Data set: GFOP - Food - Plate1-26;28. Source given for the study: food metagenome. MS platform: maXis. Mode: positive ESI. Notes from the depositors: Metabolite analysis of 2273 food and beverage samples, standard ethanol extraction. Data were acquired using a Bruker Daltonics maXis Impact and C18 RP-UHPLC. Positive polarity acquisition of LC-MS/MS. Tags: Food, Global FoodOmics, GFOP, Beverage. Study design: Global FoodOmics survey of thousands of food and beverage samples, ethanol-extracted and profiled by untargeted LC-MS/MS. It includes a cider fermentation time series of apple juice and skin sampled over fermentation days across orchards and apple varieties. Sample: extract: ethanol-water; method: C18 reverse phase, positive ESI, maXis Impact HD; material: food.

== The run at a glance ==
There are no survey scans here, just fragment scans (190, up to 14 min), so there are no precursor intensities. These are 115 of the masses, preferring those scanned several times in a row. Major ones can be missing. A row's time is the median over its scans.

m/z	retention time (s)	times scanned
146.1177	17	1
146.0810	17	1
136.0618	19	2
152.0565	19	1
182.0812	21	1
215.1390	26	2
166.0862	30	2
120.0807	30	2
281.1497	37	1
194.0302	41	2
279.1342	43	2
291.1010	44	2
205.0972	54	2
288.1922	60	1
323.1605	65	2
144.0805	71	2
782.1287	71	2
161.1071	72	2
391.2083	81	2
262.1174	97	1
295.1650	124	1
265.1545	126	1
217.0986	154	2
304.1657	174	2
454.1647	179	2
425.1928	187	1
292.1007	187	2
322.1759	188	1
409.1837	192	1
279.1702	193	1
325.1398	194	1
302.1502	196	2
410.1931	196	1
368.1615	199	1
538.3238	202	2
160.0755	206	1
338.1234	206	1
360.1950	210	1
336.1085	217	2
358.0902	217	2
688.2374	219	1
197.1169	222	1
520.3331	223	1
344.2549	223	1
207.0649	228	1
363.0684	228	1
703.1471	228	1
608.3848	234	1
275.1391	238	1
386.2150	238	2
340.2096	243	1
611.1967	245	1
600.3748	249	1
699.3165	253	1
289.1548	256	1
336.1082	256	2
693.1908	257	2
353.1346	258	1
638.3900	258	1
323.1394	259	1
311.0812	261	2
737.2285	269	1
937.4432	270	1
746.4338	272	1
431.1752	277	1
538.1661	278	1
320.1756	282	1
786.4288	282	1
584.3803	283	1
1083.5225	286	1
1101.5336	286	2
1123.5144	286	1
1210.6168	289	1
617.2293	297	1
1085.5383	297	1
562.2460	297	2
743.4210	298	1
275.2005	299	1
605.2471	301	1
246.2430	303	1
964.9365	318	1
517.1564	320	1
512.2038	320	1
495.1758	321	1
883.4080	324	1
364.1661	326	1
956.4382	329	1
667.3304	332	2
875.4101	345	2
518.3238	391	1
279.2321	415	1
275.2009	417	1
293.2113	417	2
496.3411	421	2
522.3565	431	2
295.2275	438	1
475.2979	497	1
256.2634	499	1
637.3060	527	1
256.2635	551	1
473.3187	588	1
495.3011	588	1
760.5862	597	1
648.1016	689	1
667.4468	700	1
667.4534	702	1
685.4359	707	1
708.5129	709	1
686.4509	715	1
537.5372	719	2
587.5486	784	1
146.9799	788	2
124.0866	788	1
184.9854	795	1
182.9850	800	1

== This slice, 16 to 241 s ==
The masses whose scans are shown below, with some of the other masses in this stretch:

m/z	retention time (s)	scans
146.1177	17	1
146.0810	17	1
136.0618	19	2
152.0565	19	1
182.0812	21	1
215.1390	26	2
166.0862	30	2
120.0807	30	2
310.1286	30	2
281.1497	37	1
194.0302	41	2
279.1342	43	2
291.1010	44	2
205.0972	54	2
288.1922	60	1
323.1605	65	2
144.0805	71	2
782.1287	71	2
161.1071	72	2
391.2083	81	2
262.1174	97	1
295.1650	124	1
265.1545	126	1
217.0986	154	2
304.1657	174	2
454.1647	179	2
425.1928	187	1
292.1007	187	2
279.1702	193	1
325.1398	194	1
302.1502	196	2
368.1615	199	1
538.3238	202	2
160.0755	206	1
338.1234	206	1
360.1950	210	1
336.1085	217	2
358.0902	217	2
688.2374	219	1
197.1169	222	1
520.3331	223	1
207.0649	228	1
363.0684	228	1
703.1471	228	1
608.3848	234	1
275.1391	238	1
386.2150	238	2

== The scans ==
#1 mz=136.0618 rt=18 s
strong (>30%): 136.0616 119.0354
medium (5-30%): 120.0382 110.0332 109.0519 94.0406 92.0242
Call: Composition C5H6N5+; not identified further. Likely class: Imidazopyrimidines.
Peaks:
136.0616: C5H6N5+ (precursor)
119.0354: C5H3N4+ (NH3 lost)
94.0406: C4H4N3+ (CH2N2 lost)
92.0242: C4H2N3+ (CH4N2 lost)

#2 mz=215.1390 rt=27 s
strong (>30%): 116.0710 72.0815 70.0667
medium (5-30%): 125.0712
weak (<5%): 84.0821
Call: [M+H]+ of Valylproline (C10H18N2O3); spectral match. CC(C)C(N)C(=O)N1CCCC1C(=O)O. Compound class: Carboxylic acids and derivatives.
Peaks:
125.0712: C6H9N2O+ (C4H10O2 lost)
116.0710: C5H10NO2+ (C5H9NO lost)
72.0815: C4H10N+ valine immonium

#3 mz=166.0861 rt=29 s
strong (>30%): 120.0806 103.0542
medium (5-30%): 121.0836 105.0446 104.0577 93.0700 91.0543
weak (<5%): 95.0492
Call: Level 2: Phenylalanine | C9H11NO2 | [M+H]+ | NC(Cc1ccccc1)C(=O)O. Class: Organic acids and derivatives / Carboxylic acids and derivatives.
Peaks:
120.0806: C8H10N+ phenylalanine immonium
103.0542: C8H7+ (CH5NO2 lost)
95.0492: C6H7O+ (C3H5NO lost)
93.0700: C7H9+ (C2H3NO2 lost)
91.0543: C7H7+ benzyl/tropylium

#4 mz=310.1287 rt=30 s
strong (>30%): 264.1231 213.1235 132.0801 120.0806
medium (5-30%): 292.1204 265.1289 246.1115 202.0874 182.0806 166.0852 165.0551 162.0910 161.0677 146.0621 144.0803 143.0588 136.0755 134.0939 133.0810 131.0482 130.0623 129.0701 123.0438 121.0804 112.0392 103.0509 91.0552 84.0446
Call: Composition C15H20NO6+; not identified further.
Peaks:
264.1231: C14H18NO4+ (CH2O2 lost)
246.1115: C14H16NO3+ (CH2O2 + H2O lost)
182.0806: C9H12NO3+ (C6H8O3 lost)
166.0852: C9H12NO2+ (C6H8O4 lost)
165.0551: C9H9O3+ (C6H11NO3 lost)
162.0910: C10H12NO+ (C5H8O5 lost)
144.0803: C10H10N+ (C5H10O6 lost)
136.0755: C8H10NO+ (C7H10O5 lost)
132.0801: C9H10N+ (C6H10O6 lost)
131.0482: C9H7O+ (C6H13NO5 lost)
129.0701: C10H9+ (C5H11NO6 lost)
123.0438: C7H7O2+ (C8H13NO4 lost)
120.0806: C8H10N+ (C7H10O6 lost)
112.0392: C5H6NO2+ (C10H14O4 lost)
91.0552: C7H7+
84.0446: C4H6NO+

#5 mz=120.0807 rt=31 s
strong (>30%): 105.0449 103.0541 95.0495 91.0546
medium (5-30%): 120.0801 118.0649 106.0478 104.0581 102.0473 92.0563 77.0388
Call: Composition C8H10N+; not identified further. May be an in-source fragment.
Peaks:
120.0801: C8H10N+ (precursor)
103.0541: C8H7+ (NH3 lost)
102.0473: C8H6+•
91.0546: C7H7+ (CH3N lost)
77.0388: C6H5+ (C2H5N lost)

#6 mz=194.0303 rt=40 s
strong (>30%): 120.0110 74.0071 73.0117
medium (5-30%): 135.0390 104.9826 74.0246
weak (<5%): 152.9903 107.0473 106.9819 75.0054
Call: Tentative composition C6H12NO2S2+. The call may need more than this one scan.
Peaks:
120.0110: C3H6NO2S+ (C3H6S lost)
104.9826: C3H5S2+ (C3H7NO2 lost)
74.0246: C2H4NO2+ (C4H8S2 lost)
Ranked candidates for C6H11NO2S2 [M+H]+:
0.38 s-allylmercaptocysteine, C=CCSSCC(N)C(=O)O
0.03 C=C(C)SSCC(N)C(=O)O (in silico)
0.59 something else

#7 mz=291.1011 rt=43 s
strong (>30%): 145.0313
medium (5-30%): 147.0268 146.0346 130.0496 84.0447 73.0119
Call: [M+H]+ of Glutamyl-S-allylcysteine (C11H18N2O5S); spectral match. C=CCSCC(NC(=O)CCC(N)C(=O)O)C(=O)O. (Organic acids and derivatives > Carboxylic acids and derivatives).
Peaks:
145.0313: C6H9O2S+ (C5H10N2O3 lost)
130.0496: C5H8NO3+ (C6H11NO2S lost)
84.0447: C4H6NO+

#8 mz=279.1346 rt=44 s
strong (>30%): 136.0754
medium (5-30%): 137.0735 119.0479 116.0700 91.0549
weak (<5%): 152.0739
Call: C14H18N2O4, [M+H]+: tyrosyl-proline or an isomer (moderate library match). NC(Cc1ccc(O)cc1)C(=O)N1CCCC1C(=O)O. Belongs to Carboxylic acids and derivatives.
Peaks:
136.0754: C8H10NO+ (C6H9NO3 lost)
116.0700: C5H10NO2+ (C9H9NO2 lost)
91.0549: C7H7+ (C7H12N2O4 lost)

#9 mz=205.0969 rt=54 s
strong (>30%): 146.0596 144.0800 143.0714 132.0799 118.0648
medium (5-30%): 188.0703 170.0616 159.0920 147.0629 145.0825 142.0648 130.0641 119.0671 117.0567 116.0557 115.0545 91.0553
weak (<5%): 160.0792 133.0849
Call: [M+H]+ of Tryptophan (C11H12N2O2); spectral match. NC(Cc1c[nH]c2ccccc12)C(=O)O. Belongs to Organoheterocyclic compounds / Indoles and derivatives.
Peaks:
188.0703: C11H10NO2+ (NH3 lost)
159.0920: C10H11N2+ tryptophan immonium
146.0596: C9H8NO+ (C2H5NO lost)
144.0800: C10H10N+ (CH3NO2 lost)
142.0648: C10H8N+ (CH5NO2 lost)
132.0799: C9H10N+ (C2H3NO2 lost)
130.0641: C9H8N+ indolylmethyl (quinolinium)
118.0648: C8H8N+ (C3H5NO2 lost)
117.0567: C8H7N+•
115.0545: C9H7+ (C2H6N2O2 lost)

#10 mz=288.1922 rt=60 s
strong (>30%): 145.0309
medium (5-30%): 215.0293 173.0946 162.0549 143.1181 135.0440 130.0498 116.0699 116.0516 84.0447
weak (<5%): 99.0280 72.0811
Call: Composition C13H26N3O4+; not identified further. This scan alone may not settle the call. Much of the strong signal is not assigned to this ion.

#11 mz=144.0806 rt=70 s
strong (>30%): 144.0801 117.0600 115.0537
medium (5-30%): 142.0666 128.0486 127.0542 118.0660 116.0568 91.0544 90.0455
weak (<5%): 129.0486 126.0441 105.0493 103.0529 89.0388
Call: Composition C10H10N+; not identified further. This ion alone may not settle the call.
Peaks:
144.0801: C10H10N+ (precursor)
128.0486: C9H6N+ (CH4 lost)
127.0542: C10H7+ (NH3 lost)
115.0537: C9H7+ (CH3N lost)
91.0544: C7H7+ (C3H3N lost)
89.0388: C7H5+ (C3H5N lost)

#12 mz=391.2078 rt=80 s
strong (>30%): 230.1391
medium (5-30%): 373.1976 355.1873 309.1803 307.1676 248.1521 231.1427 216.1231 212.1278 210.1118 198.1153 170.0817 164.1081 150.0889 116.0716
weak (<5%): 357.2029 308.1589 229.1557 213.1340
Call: Likely formula C17H30N2O8 ([M+H]+, ion C17H31N2O8+). Likely class: Carboxylic acids and derivatives.
Peaks:
373.1976: C17H29N2O7+ (H2O lost)
355.1873: C17H27N2O6+ (2 H2O lost)
309.1803: C16H25N2O4+
230.1391: C11H20NO4+ (C6H11NO4 lost)
229.1557: C11H21N2O3+ (C6H10O5 lost)
216.1231: C10H18NO4+ (C7H13NO4 lost)
212.1278: C11H18NO3+ (C6H13NO5 lost)
210.1118: C11H16NO3+ (C6H15NO5 lost)
170.0817: C8H12NO3+
Ranked candidates for C17H30N2O8 [M+H]+:
0.17 CC(C)CC(NCC(=O)C(O)C(O)C(O)CO)C(=O)N1CCCC1C(=O)O (in silico)
0.03 CCC(C)C(NCC(=O)C(O)C(O)C(O)CO)C(=O)N1CCCC1C(=O)O (in silico)
0.80 something else

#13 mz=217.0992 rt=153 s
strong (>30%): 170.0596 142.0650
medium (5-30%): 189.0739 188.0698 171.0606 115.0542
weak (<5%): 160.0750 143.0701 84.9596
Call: Small ions: 115.0542 C9H7+. Formula: undetermined. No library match.

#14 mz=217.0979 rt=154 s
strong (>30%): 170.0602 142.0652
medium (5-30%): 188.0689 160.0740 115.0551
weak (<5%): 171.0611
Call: Likely formula C12H12N2O2 ([M+H]+, ion C12H13N2O2+).
Peaks:
170.0602: C11H8NO+ (CH5NO lost)
142.0652: C10H8N+ (C2H5NO2 lost)
115.0551: C9H7+ (C3H6N2O2 lost)
Ranked candidates for C12H12N2O2 [M+H]+:
0.10 2,3,4,5-tetrahydro-1H-pyrido[4,3-b]indole-6-carboxylic acid, O=C(O)c1cccc2c3c([nH]c12)CCNC3
0.90 something else

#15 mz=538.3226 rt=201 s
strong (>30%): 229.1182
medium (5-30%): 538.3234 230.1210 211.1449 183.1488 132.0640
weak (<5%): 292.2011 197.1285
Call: Likely formula C26H43N5O7 ([M+H]+, ion C26H44N5O7+).
Peaks:
538.3234: C26H44N5O7+ (precursor)
292.2011: C16H26N3O2+
229.1182: C10H17N2O4+
211.1449: C11H19N2O2+
197.1285: C10H17N2O2+
183.1488: C10H19N2O+
Ranked candidates for C26H43N5O7 [M+H]+:
0.11 CC(C)CC(N)C(=O)N1CCCC1C(=O)NC(C(=O)N1CCCC1C(=O)N1CC(O)CC1C(=O)O)C(C)C (in silico)
0.89 something else

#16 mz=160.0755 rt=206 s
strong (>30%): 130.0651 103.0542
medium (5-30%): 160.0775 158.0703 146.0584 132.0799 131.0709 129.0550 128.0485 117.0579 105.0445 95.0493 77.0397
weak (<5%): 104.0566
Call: Tentative composition C10H10NO+. The call may need more than this one scan.
Peaks:
132.0799: C9H10N+ (CO lost)
130.0651: C9H8N+ (CH2O lost)
128.0485: C9H6N+ (CH4O lost)
117.0579: C8H7N+•
103.0542: C8H7+ (C2H3NO lost)
95.0493: C6H7O+ (C4H3N lost)

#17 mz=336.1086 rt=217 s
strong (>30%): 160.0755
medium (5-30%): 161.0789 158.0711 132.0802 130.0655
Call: Composition C16H18NO7+; not identified further.
Peaks:
160.0755: C10H10NO+ (C6H8O6 lost)
132.0802: C9H10N+
130.0655: C9H8N+
Ranked candidates for C16H17NO7 [M+H]+:
0.42 COc1cccc2[nH]cc(CC3(O)C(=O)OC4C(O)COC43O)c12
0.10 COn1cc(CC2(O)C(=O)OC3C(O)COC32O)c2ccccc21
0.48 something else

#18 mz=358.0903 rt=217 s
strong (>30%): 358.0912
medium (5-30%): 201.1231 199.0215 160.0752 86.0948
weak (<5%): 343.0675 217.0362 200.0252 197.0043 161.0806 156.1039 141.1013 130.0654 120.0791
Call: Composition C16H17NNaO7+; not identified further. This ion alone may not settle the call.
Peaks:
358.0912: C16H17NNaO7+ (precursor)
343.0675: C15H14NNaO7+•
199.0215: C6H8NaO6+ (C10H9NO lost)
160.0752: C10H10NO+ (C6H7NaO6 lost)
130.0654: C9H8N+
120.0791: C6H11NNa+

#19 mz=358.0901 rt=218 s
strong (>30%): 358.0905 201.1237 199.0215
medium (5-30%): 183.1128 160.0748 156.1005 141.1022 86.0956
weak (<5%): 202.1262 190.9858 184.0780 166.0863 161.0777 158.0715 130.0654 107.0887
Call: Composition C16H17NNaO7+; not identified further. This ion alone may not settle the call.

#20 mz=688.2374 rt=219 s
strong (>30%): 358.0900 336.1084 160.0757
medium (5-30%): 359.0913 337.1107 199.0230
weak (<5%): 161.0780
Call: Tentatively CC1=NN(c2ccc(N)cc2)C(=O)C1N=Nc1cc(C(=O)Nc2ccc(N=NC3C(=O)N(c4ccc(N)cc4)N=C3C)c(C(=O)O)c2)ccc1O (C34H29N11O6, [M+H]+).
Peaks:
358.0900: C14H12N7O5+
336.1084: C17H14N5O3+
199.0230: C8H7O6+
160.0757: C10H10NO+
Ranked candidates for C34H29N11O6 [M+H]+:
0.59 CC1=NN(c2ccc(N)cc2)C(=O)C1N=Nc1cc(C(=O)Nc2ccc(N=NC3C(=O)N(c4ccc(N)cc4)N=C3C)c(C(=O)O)c2)ccc1O
0.41 something else

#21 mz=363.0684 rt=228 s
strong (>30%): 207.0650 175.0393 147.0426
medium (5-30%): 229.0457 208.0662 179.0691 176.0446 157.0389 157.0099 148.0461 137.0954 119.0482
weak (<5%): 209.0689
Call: Formula: undetermined. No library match.

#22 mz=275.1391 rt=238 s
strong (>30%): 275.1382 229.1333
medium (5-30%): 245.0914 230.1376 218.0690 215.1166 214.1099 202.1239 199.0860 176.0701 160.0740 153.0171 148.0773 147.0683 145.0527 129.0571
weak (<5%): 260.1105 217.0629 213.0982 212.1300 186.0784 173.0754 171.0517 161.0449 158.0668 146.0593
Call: Likely formula C15H18N2O3 ([M+H]+, ion C15H19N2O3+).
Peaks:
275.1382: C15H19N2O3+ (precursor)
245.0914: C13H13N2O3+ (C2H6 lost)
229.1333: C14H17N2O+ (CH2O2 lost)
214.1099: C13H14N2O+•
199.0860: C12H11N2O+ (C3H8O2 lost)
176.0701: C10H10NO2+ (C5H9NO lost)
146.0593: C9H8NO+ (C6H11NO2 lost)

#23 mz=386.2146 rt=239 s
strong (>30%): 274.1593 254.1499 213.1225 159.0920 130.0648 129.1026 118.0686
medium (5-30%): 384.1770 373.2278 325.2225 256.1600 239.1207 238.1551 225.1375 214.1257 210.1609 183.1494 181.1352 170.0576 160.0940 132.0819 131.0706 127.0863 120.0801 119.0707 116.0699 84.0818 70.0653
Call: Small ions: 159.0920 C10H11N2+, 130.0648 C9H8N+, 129.1026 C6H13N2O+, 120.0801 C8H10N+, 116.0699 C5H10NO2+, 70.0653 C4H8N+. Formula: undetermined. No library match.

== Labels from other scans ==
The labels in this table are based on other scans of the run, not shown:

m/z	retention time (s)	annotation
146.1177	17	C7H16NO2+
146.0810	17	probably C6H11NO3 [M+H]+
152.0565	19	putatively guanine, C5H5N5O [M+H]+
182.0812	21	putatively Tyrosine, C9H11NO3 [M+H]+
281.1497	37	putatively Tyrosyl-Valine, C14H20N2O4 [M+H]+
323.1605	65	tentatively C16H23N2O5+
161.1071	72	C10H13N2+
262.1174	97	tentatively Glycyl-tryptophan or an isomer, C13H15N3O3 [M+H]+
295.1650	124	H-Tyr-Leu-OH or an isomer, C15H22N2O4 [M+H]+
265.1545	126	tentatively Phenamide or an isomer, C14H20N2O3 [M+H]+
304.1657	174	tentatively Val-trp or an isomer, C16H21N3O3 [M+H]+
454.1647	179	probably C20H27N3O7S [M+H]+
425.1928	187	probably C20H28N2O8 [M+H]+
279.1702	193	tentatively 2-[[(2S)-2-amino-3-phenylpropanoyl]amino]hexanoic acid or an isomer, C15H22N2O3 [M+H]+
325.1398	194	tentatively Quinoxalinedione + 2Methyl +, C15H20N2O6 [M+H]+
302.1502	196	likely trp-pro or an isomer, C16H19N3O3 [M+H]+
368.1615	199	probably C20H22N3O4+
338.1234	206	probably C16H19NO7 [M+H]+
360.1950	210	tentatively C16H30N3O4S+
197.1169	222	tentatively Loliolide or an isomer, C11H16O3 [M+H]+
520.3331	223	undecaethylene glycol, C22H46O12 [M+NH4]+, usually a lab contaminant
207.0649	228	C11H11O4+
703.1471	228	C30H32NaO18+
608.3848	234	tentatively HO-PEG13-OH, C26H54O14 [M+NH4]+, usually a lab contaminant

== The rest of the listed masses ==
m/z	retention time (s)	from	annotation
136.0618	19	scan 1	C5H6N5+
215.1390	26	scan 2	putatively Valylproline, C10H18N2O3 [M+H]+
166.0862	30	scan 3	putatively Phenylalanine, C9H11NO2 [M+H]+
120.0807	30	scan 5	C8H10N+
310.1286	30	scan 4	C15H20NO6+
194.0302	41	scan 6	tentatively C6H12NO2S2+
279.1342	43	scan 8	tentatively tyrosyl-proline or an isomer, C14H18N2O4 [M+H]+
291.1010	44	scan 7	putatively Glutamyl-S-allylcysteine, C11H18N2O5S [M+H]+
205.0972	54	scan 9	putatively Tryptophan, C11H12N2O2 [M+H]+
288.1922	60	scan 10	probably C13H26N3O4+ (the spectrum may be mixed)
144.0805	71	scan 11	probably C10H10N+
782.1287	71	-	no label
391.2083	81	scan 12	probably C17H30N2O8 [M+H]+
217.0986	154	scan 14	probably C12H12N2O2 [M+H]+
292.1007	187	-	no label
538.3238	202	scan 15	probably C26H43N5O7 [M+H]+
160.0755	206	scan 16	tentatively C10H10NO+
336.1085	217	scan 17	C16H18NO7+
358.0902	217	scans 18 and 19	probably C16H17NNaO7+
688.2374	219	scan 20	tentatively CC1=NN(c2ccc(N)cc2)C(=O)C1N=Nc1cc(C(=O)Nc2ccc(N=NC3C(=O)N(c4ccc(N)cc4)N=C3C)c(C(=O)O)c2)ccc1O, C34H29N11O6 [M+H]+
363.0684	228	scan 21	no label
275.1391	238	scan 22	probably C15H18N2O3 [M+H]+
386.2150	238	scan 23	no label